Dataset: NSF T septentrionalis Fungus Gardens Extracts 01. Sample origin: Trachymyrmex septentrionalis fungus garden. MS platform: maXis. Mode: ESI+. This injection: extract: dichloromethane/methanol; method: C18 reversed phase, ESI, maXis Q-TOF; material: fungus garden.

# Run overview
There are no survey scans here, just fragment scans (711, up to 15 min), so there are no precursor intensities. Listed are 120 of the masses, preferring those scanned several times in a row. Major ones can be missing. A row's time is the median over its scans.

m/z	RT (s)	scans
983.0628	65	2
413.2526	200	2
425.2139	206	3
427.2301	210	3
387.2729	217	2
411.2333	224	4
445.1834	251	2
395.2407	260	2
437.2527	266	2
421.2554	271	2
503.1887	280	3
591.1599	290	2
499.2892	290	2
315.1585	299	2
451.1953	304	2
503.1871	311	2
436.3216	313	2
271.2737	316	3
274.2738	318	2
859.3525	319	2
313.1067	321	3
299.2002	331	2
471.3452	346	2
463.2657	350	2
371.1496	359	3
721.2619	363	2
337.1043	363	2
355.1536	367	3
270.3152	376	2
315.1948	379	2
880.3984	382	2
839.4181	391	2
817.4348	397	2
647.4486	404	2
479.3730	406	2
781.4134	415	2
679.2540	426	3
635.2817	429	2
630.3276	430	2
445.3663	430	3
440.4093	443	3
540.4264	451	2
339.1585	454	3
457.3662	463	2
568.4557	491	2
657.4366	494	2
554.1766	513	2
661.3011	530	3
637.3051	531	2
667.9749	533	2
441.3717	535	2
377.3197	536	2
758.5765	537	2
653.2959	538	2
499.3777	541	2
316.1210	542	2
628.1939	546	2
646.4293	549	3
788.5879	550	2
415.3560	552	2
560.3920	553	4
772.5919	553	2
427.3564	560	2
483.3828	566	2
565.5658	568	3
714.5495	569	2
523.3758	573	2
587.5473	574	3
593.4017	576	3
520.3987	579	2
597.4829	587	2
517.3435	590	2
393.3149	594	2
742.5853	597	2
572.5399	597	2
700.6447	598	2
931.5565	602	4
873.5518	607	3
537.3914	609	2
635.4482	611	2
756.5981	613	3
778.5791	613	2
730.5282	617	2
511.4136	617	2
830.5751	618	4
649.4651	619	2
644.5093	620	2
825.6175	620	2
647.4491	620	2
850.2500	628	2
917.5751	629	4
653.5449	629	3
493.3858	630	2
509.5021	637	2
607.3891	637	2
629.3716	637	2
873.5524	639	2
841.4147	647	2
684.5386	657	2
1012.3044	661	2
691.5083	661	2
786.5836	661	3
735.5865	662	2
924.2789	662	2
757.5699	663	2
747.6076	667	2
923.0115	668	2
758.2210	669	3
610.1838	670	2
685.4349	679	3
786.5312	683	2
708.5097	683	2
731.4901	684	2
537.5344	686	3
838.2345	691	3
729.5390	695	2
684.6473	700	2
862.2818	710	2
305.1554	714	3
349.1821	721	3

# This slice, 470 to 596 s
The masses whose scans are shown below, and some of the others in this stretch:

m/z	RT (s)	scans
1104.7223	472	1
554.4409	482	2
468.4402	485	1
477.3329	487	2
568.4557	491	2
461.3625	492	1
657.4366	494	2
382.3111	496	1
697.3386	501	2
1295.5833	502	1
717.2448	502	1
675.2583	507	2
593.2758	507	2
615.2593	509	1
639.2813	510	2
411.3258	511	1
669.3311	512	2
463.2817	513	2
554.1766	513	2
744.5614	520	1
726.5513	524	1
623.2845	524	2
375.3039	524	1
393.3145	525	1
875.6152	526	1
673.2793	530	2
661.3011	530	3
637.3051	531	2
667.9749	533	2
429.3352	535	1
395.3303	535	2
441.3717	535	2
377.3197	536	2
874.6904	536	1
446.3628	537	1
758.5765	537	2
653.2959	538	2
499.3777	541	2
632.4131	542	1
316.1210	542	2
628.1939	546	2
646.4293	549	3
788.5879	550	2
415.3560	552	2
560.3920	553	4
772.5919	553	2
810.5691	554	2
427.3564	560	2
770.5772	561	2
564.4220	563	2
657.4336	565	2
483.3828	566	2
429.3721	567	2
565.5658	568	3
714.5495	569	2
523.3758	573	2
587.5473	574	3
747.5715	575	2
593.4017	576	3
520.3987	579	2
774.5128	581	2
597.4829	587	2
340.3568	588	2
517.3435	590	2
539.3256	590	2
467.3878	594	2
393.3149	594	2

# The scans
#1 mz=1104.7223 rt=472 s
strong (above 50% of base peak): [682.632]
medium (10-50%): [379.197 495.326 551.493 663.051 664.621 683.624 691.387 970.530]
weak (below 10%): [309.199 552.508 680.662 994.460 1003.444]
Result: C54H107NO19P+; most likely C54H106NO19P as [M+H]+. No structure assigned. This scan alone may not settle the call. Estimated probability 0.70.
Candidates for C54H106NO19P [M+H]+, with the chance of each: MIPC-D (C24), CCCCCCCCCCCCCCCCCCCCCC(O)C(O)C(=O)NC(COP(=O)(O)OC1C(O)C(O)C(O)C(O)C1OC1OC(CO)C(O)C(O)C1O)C(O)C(O)CCCCCCCCCCCCCC (24%); something else (76%)
Fragment ions: m/z 379.197 C17H31O9+; m/z 495.326 C35H43O2+; m/z 664.621 C42H82NO4+; m/z 682.632 C42H84NO5+

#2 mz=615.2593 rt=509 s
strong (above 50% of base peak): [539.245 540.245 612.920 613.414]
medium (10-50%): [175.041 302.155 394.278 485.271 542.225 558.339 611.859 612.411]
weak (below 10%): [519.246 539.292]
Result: Best ion formula, uncertain: C35H36N4NaO5+. Another ion of the same compound would help confirm this.

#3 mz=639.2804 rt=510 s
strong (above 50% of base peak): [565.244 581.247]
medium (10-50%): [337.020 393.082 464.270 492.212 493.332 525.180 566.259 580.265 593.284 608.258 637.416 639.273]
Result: Best ion formula, uncertain: C36H39N4O7+. Estimated probability 0.58.
Candidates for C36H38N4O7 [M+H]+, with the chance of each: C=CC1=C(C)C(C=C2N=C(C3=c4[nH]c(=Cc5[nH]c(C=O)c(C)c5CC)c(C)c4C(=O)C3C(=O)OC)C(CCC(=O)OC)C2C)=NC1=O (13%); C=CC1=C(C)C(=CC2=NC(=C3c4[nH]c(C=C5N=C(C=O)C(C)=C5CC)c(C)c4C(=O)C3C(=O)OC)C(CCC(=O)OC)C2C)NC1=O (5%); something else (82%)
Fragment ions: m/z 393.082 C19H13N4O6+; m/z 464.270 C31H34N3O+; m/z 492.212 C27H30N3O6+; m/z 525.180 C34H25N2O4+; m/z 565.244 C33H33N4O5+; m/z 580.265 C34H36N4O5+•; m/z 639.273 C36H39N4O7+ (precursor)

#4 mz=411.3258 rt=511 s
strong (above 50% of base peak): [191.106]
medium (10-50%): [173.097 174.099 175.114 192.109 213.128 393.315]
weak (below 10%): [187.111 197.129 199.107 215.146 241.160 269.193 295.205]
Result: Ion formula C28H43O2+; adduct and structure open. Estimated probability 0.98. Likely class: Steroids and steroid derivatives. This scan alone may not settle the call.
Fragment ions: m/z 173.097 C12H13O+; m/z 191.106 C12H15O2+; m/z 213.128 C15H17O+; m/z 295.205 C21H27O+; m/z 393.315 C28H41O+

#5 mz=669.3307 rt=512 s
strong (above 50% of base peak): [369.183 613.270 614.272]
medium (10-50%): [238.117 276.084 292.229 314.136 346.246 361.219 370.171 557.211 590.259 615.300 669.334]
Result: Best ion formula, uncertain: C34H55O9P2+. Another ion of the same compound would help confirm this.

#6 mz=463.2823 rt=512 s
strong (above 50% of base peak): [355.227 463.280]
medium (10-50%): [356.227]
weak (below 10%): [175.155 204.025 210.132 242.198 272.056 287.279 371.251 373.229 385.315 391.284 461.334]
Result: Best ion formula, uncertain: C28H40NaO4+. This scan alone may not settle the call. Estimated probability 0.76.
Candidates for C28H40O4 [M+Na]+, with the chance of each: Jiangxienone, CC(C)C(C)C=CC(C)C1CCC2C(=CC(=O)OC3(C)CCC=CC3=O)C(=O)CCC21C (15%); something else (85%)
Fragment ions: m/z 355.227 C23H31O3+; m/z 391.284 C24H39O4+; m/z 463.280 C28H40NaO4+ (precursor)

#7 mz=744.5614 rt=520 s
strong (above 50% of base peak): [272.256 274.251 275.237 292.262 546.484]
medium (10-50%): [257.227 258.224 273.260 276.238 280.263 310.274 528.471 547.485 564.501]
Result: Probably HexCer 35:2;O4, C41H77NO10, as [M+H]+. Estimated probability 0.87.
Fragment ions: m/z 257.227 C19H29+; m/z 275.237 C19H31O+; m/z 280.263 C18H34NO+; m/z 292.262 C19H34NO+; m/z 310.274 C19H36NO2+; m/z 564.501 C35H66NO4+

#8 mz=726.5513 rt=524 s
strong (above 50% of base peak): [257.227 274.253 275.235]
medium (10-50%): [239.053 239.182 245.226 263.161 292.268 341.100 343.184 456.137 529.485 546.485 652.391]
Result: A weak lead: HexCer 35:3;O3, C41H75NO9, [M+H]+. Estimated probability 0.64.
Fragment ions: m/z 245.226 C18H29+; m/z 257.227 C19H29+; m/z 274.253 C19H32N+; m/z 529.485 C35H63NO2+•

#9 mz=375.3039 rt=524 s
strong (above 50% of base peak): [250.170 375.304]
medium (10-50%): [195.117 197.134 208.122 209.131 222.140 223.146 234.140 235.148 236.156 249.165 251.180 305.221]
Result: Best ion formula, uncertain: C28H39+. This scan alone may not settle the call. Estimated probability 0.76.
Fragment ions: m/z 195.117 C15H15+; m/z 222.140 C17H18+•; m/z 234.140 C18H18+•; m/z 235.148 C18H19+; m/z 236.156 C18H20+•; m/z 250.170 C19H22+•; m/z 251.180 C19H23+; m/z 375.304 C28H39+ (precursor)

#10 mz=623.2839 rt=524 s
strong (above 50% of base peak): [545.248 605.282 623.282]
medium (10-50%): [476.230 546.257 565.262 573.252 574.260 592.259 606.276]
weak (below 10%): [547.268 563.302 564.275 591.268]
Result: Best ion formula, uncertain: C36H39N4O6+. This scan alone may not settle the call.

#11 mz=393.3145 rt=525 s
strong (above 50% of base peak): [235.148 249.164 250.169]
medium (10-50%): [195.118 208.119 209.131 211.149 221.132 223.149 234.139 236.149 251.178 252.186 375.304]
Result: Best ion formula, uncertain: C28H41O+. Estimated probability 0.86.
Fragment ions: m/z 209.131 C16H17+; m/z 221.132 C17H17+; m/z 235.148 C18H19+; m/z 249.164 C19H21+; m/z 251.178 C19H23+; m/z 375.304 C28H39+

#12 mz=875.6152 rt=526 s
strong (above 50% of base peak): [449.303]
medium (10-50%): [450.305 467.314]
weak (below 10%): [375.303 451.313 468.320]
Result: Best ion formula, uncertain: C56H84NaO6+. Estimated probability 0.82. Likely class: Steroids and steroid derivatives.

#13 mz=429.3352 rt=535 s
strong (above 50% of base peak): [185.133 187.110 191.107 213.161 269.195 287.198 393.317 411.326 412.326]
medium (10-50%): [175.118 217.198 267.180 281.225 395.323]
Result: Ion formula C28H45O3+; adduct and structure open. Some main peaks are unassigned, so the spectrum may be mixed.

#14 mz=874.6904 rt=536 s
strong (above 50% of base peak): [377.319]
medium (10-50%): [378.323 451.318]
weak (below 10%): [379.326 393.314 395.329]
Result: Best ion formula, uncertain: C56H92NO6+. This scan alone may not settle the call. Estimated probability 0.82.
Fragment ions: m/z 377.319 C28H41+; m/z 393.314 C28H41O+; m/z 395.329 C28H43O+

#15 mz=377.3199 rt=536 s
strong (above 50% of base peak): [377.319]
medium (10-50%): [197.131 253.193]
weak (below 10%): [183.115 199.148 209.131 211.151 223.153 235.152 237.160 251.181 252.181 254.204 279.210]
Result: Best ion formula, uncertain: C28H41+. This scan alone may not settle the call.

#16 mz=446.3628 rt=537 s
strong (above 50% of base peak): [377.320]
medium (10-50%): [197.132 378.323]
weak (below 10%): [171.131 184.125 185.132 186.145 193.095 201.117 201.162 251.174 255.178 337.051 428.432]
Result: Ion formula C28H48NO3+; adduct and structure open.

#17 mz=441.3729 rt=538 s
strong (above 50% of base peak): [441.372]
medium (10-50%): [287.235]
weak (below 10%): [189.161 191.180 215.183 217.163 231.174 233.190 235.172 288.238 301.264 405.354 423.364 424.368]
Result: Ion formula C30H49O2+; adduct and structure open. This scan alone may not settle the call.

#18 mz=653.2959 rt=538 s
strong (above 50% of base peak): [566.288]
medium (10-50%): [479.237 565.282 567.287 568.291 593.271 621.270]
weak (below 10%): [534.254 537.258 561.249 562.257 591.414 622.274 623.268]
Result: C37H41N4O7+; most likely C37H40N4O7 as [M+H]+. No structure assigned. Estimated probability 0.91. Likely class: Tetrapyrroles and derivatives.
Candidates for C37H40N4O7 [M+H]+, with the chance of each: C=Cc1c(C)c2cc3nc(c4c5nc(cc6[nH]c(cc1[nH]2)c(C)c6CC)C(C)=C5C(=O)OC4(OC)C(=O)OC)C(CCC(=O)OC)C3C (15%); C=Cc1c(C)c2cc3nc(c(C(=O)C(=O)OC)c4nc(cc5[nH]c(cc1[nH]2)c(C)c5CC)C(C)=C4C(=O)OC)C(CCC(=O)OC)C3C (in silico) (5%); something else (80%)
Fragment ions: m/z 537.258 C30H37N2O7+; m/z 561.249 C34H33N4O4+; m/z 565.282 C34H37N4O4+; m/z 566.288 C36H40NO5+; m/z 567.287 C35H39N2O5+; m/z 621.270 C36H37N4O6+

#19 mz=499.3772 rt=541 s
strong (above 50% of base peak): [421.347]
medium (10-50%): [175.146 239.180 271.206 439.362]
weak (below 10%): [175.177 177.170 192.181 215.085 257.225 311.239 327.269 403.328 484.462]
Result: Ion formula C32H51O4+; adduct and structure open. Estimated probability 0.98.
Fragment ions: m/z 215.085 C17H11+; m/z 239.180 C18H23+; m/z 271.206 C19H27O+; m/z 327.269 C23H35O+; m/z 421.347 C30H45O+

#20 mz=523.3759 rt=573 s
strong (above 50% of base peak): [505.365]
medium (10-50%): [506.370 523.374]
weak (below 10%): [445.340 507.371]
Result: Mass differences fit H2O to 505.365. Tentative formulas, best first: C29H51N2O6+ 0.30.

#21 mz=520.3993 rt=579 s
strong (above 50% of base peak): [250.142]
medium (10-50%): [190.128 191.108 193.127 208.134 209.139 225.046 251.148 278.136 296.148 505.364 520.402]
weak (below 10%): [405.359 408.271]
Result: Best ion formula, uncertain: C31H54NO5+.

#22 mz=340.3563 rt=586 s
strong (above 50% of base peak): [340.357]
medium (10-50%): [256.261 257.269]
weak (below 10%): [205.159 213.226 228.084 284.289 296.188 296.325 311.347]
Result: Best ion formula, uncertain: C22H46NO+.

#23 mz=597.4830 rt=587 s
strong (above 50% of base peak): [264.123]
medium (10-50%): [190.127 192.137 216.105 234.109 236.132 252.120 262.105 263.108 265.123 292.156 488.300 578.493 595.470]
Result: Best ion formula, uncertain: C34H65N2O6+. Another ion of the same compound would help confirm this.

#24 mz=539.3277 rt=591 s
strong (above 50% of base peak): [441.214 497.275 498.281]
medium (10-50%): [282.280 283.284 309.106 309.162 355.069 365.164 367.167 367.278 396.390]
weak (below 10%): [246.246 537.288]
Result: Ion formula C31H49NaO4P+; adduct and structure open. Another ion of the same compound would help confirm this.

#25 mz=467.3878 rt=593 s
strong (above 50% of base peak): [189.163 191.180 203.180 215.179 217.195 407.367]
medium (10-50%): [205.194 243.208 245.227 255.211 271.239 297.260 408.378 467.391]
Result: Ion formula C32H51O2+; adduct and structure open. Estimated probability 0.93.
Fragment ions: m/z 189.163 C14H21+; m/z 191.180 C14H23+; m/z 203.180 C15H23+; m/z 205.194 C15H25+; m/z 215.179 C16H23+; m/z 217.195 C16H25+; m/z 245.227 C18H29+; m/z 255.211 C19H27+; m/z 407.367 C30H47+; m/z 467.391 C32H51O2+ (precursor)

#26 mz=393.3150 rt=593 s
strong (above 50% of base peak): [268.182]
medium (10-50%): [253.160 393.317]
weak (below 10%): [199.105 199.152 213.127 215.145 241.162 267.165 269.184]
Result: Best ion formula, uncertain: C28H41O+. Estimated probability 0.69.
Candidates, with the chance of each: Ergosterol peroxide, CC(C)C(C)C=CC(C)C1CCC2C1(C)CCC1C23C=CC2(CC(O)CCC12C)OO3 as [M+H-2H2O]+ (25%); CC(C)C(C)C=CC(C)C1CCC2C3C=CC4=CC(=O)CCC4(C)C3=CCC12C as [M+H]+ (3%); CC(C)C(C)C=CC(C)C1C=CC2C3=C(CCC21C)C1(C)CCC(=O)CC1=CC3 as [M+H]+ (in silico) (3%); something else (69%)
Fragment ions: m/z 213.127 C15H17O+; m/z 268.182 C19H24O+•; m/z 393.317 C28H41O+ (precursor)

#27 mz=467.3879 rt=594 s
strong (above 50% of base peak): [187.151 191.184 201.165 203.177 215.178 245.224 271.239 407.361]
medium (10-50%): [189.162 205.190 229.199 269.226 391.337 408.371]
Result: Ion formula C32H51O2+; adduct and structure open.

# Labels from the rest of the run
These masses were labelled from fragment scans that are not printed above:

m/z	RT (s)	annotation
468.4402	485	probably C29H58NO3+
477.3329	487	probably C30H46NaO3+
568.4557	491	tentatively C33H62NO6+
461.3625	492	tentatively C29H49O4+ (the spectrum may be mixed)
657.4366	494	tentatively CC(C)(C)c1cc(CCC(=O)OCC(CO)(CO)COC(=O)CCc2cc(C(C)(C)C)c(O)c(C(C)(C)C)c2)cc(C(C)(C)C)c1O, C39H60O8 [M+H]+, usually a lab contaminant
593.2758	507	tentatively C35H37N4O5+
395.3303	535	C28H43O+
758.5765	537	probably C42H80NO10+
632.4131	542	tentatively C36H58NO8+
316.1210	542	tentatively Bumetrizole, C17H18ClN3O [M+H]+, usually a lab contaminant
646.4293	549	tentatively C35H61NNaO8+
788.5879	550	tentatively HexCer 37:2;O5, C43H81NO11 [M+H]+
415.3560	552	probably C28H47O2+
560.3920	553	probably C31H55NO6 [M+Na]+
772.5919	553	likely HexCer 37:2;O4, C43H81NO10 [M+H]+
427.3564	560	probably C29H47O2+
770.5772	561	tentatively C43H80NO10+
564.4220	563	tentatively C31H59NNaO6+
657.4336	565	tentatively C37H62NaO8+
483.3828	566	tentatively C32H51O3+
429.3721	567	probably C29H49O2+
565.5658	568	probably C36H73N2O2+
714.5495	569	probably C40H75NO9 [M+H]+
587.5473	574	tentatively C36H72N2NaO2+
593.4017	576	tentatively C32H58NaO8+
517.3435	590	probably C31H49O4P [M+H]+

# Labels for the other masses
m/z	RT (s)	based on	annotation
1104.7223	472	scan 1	probably C54H106NO19P [M+H]+
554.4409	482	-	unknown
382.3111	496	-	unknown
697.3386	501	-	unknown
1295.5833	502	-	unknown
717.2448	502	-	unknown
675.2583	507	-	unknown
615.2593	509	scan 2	tentatively C35H36N4NaO5+
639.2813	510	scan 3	tentatively C36H39N4O7+
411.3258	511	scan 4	probably C28H43O2+
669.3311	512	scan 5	tentatively C34H55O9P2+
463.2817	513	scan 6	tentatively C28H40NaO4+
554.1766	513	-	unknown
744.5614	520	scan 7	likely HexCer 35:2;O4, C41H77NO10 [M+H]+
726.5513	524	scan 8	tentatively HexCer 35:3;O3, C41H75NO9 [M+H]+
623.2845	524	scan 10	tentatively C36H39N4O6+
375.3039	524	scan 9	tentatively C28H39+
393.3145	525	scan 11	tentatively C28H41O+
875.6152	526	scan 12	tentatively C56H84NaO6+
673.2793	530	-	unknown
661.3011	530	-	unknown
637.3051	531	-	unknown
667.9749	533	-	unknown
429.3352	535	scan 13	probably C28H45O3+ (the spectrum may be mixed)
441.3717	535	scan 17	probably C30H49O2+
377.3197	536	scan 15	tentatively C28H41+
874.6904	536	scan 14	tentatively C56H92NO6+
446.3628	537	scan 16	probably C28H48NO3+
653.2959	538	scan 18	probably C37H40N4O7 [M+H]+
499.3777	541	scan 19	C32H51O4+
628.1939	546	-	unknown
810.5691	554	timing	probably [M+Na]+ of the molecule that gives 788.5879 (tentatively HexCer 37:2;O5)
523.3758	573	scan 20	unknown
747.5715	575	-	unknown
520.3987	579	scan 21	tentatively C31H54NO5+
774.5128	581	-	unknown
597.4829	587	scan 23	tentatively C34H65N2O6+
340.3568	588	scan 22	tentatively C22H46NO+
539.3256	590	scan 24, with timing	probably [M+Na]+ of the molecule that gives 517.3435 (C31H49O4P)
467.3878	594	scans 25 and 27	C32H51O2+
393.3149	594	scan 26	tentatively C28H41O+

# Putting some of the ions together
- At 550 s, 2 masses probably come from one molecule, tentatively HexCer 37:2;O5 (C43H81NO11): 788.5879 [M+H]+ and 810.5691 [M+Na]+.
- At 590 s, 2 masses probably come from one molecule, C31H49O4P: 517.3435 [M+H]+ and 539.3256 [M+Na]+.